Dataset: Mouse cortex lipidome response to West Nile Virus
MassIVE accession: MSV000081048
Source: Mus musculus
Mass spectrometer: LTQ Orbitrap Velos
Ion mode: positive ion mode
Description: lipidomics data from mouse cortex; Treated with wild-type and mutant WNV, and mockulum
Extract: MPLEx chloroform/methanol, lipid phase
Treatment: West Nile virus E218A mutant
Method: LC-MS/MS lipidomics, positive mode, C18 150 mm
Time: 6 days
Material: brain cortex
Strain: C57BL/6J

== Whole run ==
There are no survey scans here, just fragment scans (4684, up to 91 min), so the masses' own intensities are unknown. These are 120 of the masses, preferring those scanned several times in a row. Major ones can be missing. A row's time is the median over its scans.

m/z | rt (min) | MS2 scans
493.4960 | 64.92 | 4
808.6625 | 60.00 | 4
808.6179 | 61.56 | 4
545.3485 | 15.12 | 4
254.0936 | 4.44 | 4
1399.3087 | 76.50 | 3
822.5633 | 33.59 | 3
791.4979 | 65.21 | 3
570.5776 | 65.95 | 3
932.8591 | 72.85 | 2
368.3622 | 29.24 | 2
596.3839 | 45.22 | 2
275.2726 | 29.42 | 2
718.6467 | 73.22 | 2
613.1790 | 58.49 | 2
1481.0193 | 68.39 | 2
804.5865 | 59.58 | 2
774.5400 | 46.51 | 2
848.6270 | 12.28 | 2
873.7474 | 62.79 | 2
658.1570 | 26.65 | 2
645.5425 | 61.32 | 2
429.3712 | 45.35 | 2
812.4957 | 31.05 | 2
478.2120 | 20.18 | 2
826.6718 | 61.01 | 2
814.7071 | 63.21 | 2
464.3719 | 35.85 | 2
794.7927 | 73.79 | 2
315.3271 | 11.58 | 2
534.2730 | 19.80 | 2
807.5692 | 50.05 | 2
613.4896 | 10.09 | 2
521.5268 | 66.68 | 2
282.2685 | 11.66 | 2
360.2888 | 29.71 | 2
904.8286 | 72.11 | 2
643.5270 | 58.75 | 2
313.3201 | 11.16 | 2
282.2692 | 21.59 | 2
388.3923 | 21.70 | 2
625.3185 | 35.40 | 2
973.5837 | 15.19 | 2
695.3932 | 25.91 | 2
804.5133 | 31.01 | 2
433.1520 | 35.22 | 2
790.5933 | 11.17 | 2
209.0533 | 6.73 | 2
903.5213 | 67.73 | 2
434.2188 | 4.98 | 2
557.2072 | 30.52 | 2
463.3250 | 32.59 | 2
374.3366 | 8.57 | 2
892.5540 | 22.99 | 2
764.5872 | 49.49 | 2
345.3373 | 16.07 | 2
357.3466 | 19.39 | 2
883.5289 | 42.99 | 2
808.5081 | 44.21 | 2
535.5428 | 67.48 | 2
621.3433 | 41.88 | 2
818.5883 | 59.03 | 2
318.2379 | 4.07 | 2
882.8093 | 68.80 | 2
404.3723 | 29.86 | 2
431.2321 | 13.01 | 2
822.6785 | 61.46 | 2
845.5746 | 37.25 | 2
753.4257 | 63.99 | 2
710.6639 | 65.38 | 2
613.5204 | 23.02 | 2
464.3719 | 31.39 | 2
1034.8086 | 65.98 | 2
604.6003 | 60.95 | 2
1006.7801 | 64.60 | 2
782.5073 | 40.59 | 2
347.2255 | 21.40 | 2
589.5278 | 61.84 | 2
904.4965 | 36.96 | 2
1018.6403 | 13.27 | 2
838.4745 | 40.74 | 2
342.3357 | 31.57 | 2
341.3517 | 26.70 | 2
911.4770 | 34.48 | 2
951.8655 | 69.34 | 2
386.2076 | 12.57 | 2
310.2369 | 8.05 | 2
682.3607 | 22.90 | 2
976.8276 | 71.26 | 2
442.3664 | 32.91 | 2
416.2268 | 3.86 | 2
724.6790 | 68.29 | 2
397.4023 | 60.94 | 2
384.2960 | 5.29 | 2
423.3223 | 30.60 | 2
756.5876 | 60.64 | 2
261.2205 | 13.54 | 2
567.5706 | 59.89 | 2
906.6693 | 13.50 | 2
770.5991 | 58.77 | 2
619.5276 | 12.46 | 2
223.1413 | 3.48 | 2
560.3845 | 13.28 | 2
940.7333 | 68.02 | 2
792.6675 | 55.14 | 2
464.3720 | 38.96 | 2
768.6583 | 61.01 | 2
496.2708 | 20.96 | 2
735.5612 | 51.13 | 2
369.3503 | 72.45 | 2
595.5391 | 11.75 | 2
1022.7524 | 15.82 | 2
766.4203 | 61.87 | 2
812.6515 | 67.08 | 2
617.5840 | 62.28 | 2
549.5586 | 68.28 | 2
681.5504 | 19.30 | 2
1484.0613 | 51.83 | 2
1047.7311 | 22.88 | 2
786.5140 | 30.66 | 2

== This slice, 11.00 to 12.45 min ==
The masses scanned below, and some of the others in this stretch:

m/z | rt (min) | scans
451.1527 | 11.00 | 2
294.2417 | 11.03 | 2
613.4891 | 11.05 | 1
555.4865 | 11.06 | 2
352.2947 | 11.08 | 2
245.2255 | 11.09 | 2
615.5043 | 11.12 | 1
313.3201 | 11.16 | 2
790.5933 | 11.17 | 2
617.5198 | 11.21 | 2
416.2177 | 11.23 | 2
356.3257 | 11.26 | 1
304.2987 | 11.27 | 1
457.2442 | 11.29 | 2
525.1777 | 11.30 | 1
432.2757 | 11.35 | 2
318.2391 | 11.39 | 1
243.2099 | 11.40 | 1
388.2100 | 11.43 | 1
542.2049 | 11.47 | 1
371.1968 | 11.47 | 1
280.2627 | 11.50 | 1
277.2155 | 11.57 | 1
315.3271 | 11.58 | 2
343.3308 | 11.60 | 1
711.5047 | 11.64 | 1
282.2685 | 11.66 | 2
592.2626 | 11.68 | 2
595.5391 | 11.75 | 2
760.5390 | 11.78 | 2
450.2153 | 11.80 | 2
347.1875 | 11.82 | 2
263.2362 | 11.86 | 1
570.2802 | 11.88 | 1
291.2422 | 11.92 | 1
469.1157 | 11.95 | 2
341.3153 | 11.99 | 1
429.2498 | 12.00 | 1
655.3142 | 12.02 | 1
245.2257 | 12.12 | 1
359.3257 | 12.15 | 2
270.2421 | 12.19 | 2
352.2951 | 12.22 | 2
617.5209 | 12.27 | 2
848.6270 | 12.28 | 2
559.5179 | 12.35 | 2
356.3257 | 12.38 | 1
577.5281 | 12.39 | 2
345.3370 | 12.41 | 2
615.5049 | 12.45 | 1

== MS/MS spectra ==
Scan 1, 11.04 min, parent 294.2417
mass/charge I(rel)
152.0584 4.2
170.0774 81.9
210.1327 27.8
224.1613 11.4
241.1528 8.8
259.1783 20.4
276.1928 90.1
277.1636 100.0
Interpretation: Ion formula C18H32NO2+; adduct and structure open. A better scan would help confirm this. Much of the strong signal is not assigned to this ion.

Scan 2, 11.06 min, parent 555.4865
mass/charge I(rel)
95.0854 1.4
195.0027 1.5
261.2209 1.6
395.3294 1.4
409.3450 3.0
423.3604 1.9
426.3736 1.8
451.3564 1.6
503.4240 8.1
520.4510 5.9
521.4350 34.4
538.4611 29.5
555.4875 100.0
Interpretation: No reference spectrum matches. Ranked ion formulas (unconfirmed): C36H63N2O2+ 0.75. If right, neutral C36H62N2O2, [M+H]+. If C36H63N2O2+: assigned product ions: 538.4611 C36H60NO2+, 520.4510 C36H58NO+, 426.3736 C29H48NO+, 423.3604 C30H47O+, 409.3450 C29H45O+, 395.3294 C28H43O+, 261.2209 C18H29O+, 95.0854 C7H11+. Neutral losses: NH3 to 538.4611, H2O + NH3 to 520.4510.

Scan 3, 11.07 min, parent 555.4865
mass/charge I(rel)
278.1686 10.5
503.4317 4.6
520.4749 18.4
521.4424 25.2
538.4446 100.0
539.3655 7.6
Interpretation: Tentative composition C36H63N2O2+. Another ion of the same compound would help confirm this.

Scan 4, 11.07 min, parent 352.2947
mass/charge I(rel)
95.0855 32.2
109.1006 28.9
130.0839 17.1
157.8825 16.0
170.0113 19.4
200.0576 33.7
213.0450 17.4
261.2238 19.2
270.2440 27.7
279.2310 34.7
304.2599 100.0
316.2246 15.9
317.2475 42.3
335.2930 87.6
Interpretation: Tentative composition C20H38N3O2+. A better scan would help confirm this.

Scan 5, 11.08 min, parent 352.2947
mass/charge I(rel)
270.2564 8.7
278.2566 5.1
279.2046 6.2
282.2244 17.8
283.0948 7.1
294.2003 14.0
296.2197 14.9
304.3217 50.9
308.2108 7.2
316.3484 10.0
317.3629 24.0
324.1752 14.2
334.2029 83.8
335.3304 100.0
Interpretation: Tentative composition C20H38N3O2+. A better scan would help confirm this. Much of the strong signal is not assigned to this ion.

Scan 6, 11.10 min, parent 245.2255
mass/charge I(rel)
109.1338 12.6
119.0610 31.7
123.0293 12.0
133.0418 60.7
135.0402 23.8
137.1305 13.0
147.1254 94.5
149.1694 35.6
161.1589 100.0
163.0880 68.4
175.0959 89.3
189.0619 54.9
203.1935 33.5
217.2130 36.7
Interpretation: Ion formula C18H29+; adduct and structure open. A better scan would help confirm this. Much of the strong signal is not assigned to this ion.

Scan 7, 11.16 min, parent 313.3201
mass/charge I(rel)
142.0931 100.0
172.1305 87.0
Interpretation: Ion formula C19H41N2O+; adduct and structure open. A better scan would help confirm this. Much of the strong signal is not assigned to this ion.

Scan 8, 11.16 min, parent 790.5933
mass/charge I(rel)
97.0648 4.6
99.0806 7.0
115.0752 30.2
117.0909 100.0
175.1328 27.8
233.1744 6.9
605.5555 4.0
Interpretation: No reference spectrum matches. Formula: undetermined. Low-mass fragments fit 117.0909 C6H13O2+, 115.0752 C6H11O2+, 99.0806 C6H11O+.

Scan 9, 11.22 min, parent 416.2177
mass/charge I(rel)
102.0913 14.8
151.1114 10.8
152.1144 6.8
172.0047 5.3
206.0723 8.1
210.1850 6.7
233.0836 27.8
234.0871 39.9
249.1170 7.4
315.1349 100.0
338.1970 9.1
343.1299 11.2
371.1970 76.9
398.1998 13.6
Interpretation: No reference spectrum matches. Formula: undetermined. Neutral losses: CH3NO to 371.1970. Low-mass fragments fit 102.0913 C5H12NO+.

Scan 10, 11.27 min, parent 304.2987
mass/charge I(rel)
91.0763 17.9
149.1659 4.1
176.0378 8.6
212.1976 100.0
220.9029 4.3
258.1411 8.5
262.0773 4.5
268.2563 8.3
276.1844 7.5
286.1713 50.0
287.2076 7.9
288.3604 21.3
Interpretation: Tentative composition C21H38N+.

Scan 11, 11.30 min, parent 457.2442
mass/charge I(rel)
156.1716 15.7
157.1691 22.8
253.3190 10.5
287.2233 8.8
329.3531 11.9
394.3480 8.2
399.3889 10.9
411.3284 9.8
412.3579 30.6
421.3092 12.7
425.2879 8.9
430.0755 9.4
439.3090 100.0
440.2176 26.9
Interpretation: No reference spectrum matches. Formula: undetermined. Neutral losses: NH3 to 440.2176. Low-mass fragments fit 157.1691 C9H21N2+.

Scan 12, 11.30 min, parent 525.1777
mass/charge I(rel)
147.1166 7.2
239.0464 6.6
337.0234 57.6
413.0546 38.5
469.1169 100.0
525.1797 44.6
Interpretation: Tentative composition C25H35O8P2+. Estimated probability 0.67.
Ranked candidates for C25H34O8P2 [M+H]+: CC(C)(C)c1ccc(OP2(=O)OCC3(COP(=O)(Oc4ccccc4)OC3)CO2)c(C(C)(C)C)c1 (in silico) 13% | not listed 87%
Assigned peaks: 147.1166: C11H15+ | 239.0464: C11H12O4P+ | 337.0234: C11H15O8P2+ | 413.0546: C17H19O8P2+ | 469.1169: C21H27O8P2+ | 525.1797: C25H35O8P2+ precursor

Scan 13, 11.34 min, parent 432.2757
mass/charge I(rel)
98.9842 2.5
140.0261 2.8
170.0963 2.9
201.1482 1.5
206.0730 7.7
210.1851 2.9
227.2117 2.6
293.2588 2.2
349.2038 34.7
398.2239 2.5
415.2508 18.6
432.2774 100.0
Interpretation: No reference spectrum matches. Ranked ion formulas (unconfirmed): C25H39ClN3O+ 0.46. Neutral losses: NH3 to 415.2508. Low-mass fragments fit 170.0963 C12H12N+.

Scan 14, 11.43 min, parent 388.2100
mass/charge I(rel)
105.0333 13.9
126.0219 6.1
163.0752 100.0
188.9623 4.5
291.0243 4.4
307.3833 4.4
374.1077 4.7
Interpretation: Tentative composition C22H30NO5+. A better scan would help confirm this. Estimated probability 0.90.
Assigned peaks: 105.0333: C7H5O+ | 163.0752: C10H11O2+

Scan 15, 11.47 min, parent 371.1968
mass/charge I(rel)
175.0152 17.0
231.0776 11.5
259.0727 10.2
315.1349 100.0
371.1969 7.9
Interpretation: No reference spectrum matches. Ranked ion formulas (unconfirmed): C19H32O5P+ 0.39. Neutral losses: C4H8 to 315.1349.

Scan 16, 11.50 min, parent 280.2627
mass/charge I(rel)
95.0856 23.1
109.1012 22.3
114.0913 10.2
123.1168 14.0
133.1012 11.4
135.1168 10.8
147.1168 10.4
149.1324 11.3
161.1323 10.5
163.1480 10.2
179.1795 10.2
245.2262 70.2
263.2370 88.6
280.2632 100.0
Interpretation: Tentatively the lipid FA 18:2 amide (C18H33NO, [M+H]+). Estimated probability 0.69.
Assigned peaks: 95.0856: C7H11+ | 109.1012: C8H13+ | 114.0913: C6H12NO+ | 123.1168: C9H15+ | 133.1012: C10H13+ | 135.1168: C10H15+ | 147.1168: C11H15+ | 149.1324: C11H17+ | 163.1480: C12H19+ | 179.1795: C13H23+ | 245.2262: C18H29+ | 263.2370: C18H31O+ | 280.2632: C18H34NO+ precursor

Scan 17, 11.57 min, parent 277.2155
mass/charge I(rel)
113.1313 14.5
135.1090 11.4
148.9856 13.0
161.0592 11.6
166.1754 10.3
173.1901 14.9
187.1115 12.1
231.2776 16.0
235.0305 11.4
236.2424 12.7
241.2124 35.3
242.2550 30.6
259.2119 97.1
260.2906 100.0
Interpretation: Tentative composition C18H29O2+. A better scan would help confirm this. Much of the strong signal is not assigned to this ion.

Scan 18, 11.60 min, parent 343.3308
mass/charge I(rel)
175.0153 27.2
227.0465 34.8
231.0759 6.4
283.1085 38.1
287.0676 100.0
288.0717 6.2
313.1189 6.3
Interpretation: Tentative composition C20H43N2O2+. A better scan would help confirm this.

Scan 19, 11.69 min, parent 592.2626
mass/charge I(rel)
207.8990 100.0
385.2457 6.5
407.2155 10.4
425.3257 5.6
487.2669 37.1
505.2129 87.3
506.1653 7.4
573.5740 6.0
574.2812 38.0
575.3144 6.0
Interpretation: Ion formula C28H44NNaO9P+; adduct and structure open. A better scan would help confirm this. Much of the strong signal is not assigned to this ion.

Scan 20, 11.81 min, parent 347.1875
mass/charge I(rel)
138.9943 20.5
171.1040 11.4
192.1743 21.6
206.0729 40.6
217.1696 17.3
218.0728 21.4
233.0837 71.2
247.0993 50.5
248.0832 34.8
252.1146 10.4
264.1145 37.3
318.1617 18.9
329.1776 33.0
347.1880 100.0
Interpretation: Likely formula C20H27ClN2O ([M+H]+, ion C20H28ClN2O+). Estimated probability 0.86.
Assigned peaks: 138.9943: C7H4ClO+ | 171.1040: C12H13N+• | 192.1743: C13H22N+ | 206.0729: C12H13ClN+ | 217.1696: C14H21N2+ | 218.0728: C13H13ClN+ | 233.0837: C13H14ClN2+ | 247.0993: C14H16ClN2+ | 248.0832: C14H15ClNO+ | 252.1146: C14H19ClNO+ | 264.1145: C15H19ClNO+ | 318.1617: C19H25ClNO+ | 329.1776: C20H26ClN2+ | 347.1880: C20H28ClN2O+ precursor

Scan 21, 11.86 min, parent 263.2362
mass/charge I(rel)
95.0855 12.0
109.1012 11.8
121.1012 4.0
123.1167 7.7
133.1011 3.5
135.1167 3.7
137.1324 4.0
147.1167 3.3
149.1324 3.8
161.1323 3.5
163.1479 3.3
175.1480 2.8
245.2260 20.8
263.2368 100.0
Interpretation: Ion formula C18H31O+; adduct and structure open. Estimated probability 1.00. Likely class: Fatty Acyls.
Assigned peaks: 95.0855: C7H11+ | 109.1012: C8H13+ | 121.1012: C9H13+ | 123.1167: C9H15+ | 133.1011: C10H13+ | 135.1167: C10H15+ | 137.1324: C10H17+ | 147.1167: C11H15+ | 149.1324: C11H17+ | 161.1323: C12H17+ | 163.1479: C12H19+ | 175.1480: C13H19+ | 245.2260: C18H29+ | 263.2368: C18H31O+ precursor

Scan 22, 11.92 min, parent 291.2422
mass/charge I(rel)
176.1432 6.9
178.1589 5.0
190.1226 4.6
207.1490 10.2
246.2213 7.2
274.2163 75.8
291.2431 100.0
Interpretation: Ion formula C18H31N2O+; adduct and structure open. Estimated probability 0.98.
Assigned peaks: 176.1432: C12H18N+ | 178.1589: C12H20N+ | 190.1226: C12H16NO+ | 207.1490: C12H19N2O+ | 246.2213: C17H28N+ | 274.2163: C18H28NO+ | 291.2431: C18H31N2O+ precursor

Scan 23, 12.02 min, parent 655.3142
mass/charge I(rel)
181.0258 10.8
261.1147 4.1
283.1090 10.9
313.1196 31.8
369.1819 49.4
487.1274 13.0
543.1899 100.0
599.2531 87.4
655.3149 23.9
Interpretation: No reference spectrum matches. Ranked ion formulas (unconfirmed): C40H44N2NaO5+ 0.21. Neutral losses: C4H8 to 599.2531.

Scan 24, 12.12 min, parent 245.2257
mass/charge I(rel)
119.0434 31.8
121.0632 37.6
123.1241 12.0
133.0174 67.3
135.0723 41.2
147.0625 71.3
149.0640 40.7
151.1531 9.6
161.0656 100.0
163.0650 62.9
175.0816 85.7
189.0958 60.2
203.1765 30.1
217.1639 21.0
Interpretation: Ion formula C18H29+; adduct and structure open. A better scan would help confirm this. Much of the strong signal is not assigned to this ion.

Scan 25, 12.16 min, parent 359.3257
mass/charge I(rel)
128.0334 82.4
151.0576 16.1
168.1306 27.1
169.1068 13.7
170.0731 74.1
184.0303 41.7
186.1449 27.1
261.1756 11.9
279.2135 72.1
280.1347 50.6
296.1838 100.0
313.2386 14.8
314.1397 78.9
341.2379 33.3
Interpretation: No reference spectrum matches. Formula: undetermined. Low-mass fragments fit 128.0334 C5H6NO3+.

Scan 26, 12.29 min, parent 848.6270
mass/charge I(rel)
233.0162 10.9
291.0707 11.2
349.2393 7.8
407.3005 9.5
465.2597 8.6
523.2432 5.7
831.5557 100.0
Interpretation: Ion formula C42H90NO15+; adduct and structure open. A better scan would help confirm this. Much of the strong signal is not assigned to this ion.

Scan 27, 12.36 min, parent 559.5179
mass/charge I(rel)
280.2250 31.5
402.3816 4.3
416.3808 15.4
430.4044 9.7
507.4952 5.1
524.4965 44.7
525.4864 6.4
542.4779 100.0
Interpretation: Tentative composition C36H67N2O2+. A better scan would help confirm this.

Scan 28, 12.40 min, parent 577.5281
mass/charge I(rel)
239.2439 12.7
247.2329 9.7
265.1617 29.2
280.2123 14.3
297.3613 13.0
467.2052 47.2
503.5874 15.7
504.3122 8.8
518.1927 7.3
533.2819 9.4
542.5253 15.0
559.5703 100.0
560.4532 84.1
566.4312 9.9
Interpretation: Tentative composition C36H69N2O3+. Another ion of the same compound would help confirm this. Much of the strong signal is not assigned to this ion.

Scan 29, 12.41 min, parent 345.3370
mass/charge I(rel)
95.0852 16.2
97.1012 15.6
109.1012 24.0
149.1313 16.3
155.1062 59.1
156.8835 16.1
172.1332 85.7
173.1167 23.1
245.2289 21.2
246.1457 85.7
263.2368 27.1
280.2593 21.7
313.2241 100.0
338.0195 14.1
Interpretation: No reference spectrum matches. Formula: undetermined. Low-mass fragments fit 109.1012 C8H13+, 97.1012 C7H13+, 95.0852 C7H11+.

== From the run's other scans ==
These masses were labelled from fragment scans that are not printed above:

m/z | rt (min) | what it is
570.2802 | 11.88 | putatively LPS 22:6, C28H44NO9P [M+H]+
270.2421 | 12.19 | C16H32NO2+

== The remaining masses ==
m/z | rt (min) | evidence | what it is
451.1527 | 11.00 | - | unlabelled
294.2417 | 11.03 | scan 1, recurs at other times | probably C18H32NO2+ (the spectrum may be mixed) (perhaps background, or a peak's tail)
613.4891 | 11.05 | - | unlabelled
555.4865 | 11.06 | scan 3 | tentatively C36H63N2O2+
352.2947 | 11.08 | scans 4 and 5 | tentatively C20H38N3O2+
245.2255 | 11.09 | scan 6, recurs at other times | probably C18H29+ (the spectrum may be mixed) (perhaps background, or a peak's tail)
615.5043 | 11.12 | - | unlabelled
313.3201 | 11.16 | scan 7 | probably C19H41N2O+ (the spectrum may be mixed)
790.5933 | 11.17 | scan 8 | unlabelled
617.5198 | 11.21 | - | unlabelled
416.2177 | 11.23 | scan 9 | unlabelled
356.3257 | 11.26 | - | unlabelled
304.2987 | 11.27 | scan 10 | tentatively C21H38N+
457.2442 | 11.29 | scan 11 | unlabelled
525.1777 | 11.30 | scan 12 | tentatively C25H35O8P2+
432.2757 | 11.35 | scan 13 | unlabelled
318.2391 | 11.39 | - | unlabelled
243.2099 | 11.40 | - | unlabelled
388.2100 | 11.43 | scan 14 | tentatively C22H30NO5+
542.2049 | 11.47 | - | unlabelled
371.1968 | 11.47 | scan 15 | unlabelled
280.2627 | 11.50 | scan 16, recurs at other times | tentatively FA 18:2 amide, C18H33NO [M+H]+ (perhaps background, or a peak's tail)
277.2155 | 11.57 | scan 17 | tentatively C18H29O2+ (the spectrum may be mixed)
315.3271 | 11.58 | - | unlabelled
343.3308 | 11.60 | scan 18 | tentatively C20H43N2O2+
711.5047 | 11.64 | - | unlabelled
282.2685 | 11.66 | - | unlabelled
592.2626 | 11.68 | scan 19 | probably C28H44NNaO9P+ (the spectrum may be mixed)
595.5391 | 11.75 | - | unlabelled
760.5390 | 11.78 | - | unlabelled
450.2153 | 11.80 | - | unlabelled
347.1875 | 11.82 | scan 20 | probably C20H27ClN2O [M+H]+
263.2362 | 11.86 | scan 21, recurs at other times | C18H31O+ (perhaps background, or a peak's tail)
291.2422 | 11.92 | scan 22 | C18H31N2O+
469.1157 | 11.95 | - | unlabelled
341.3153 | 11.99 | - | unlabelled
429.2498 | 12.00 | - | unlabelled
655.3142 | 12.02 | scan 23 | unlabelled
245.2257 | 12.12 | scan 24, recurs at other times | probably C18H29+ (the spectrum may be mixed) (perhaps background, or a peak's tail)
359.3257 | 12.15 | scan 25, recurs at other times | unlabelled (perhaps background, or a peak's tail)
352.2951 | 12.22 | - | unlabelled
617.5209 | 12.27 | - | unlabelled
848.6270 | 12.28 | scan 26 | probably C42H90NO15+ (the spectrum may be mixed)
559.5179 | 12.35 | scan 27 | tentatively C36H67N2O2+
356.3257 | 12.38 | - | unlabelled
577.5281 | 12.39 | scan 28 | tentatively C36H69N2O3+ (the spectrum may be mixed)
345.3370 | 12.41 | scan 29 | unlabelled
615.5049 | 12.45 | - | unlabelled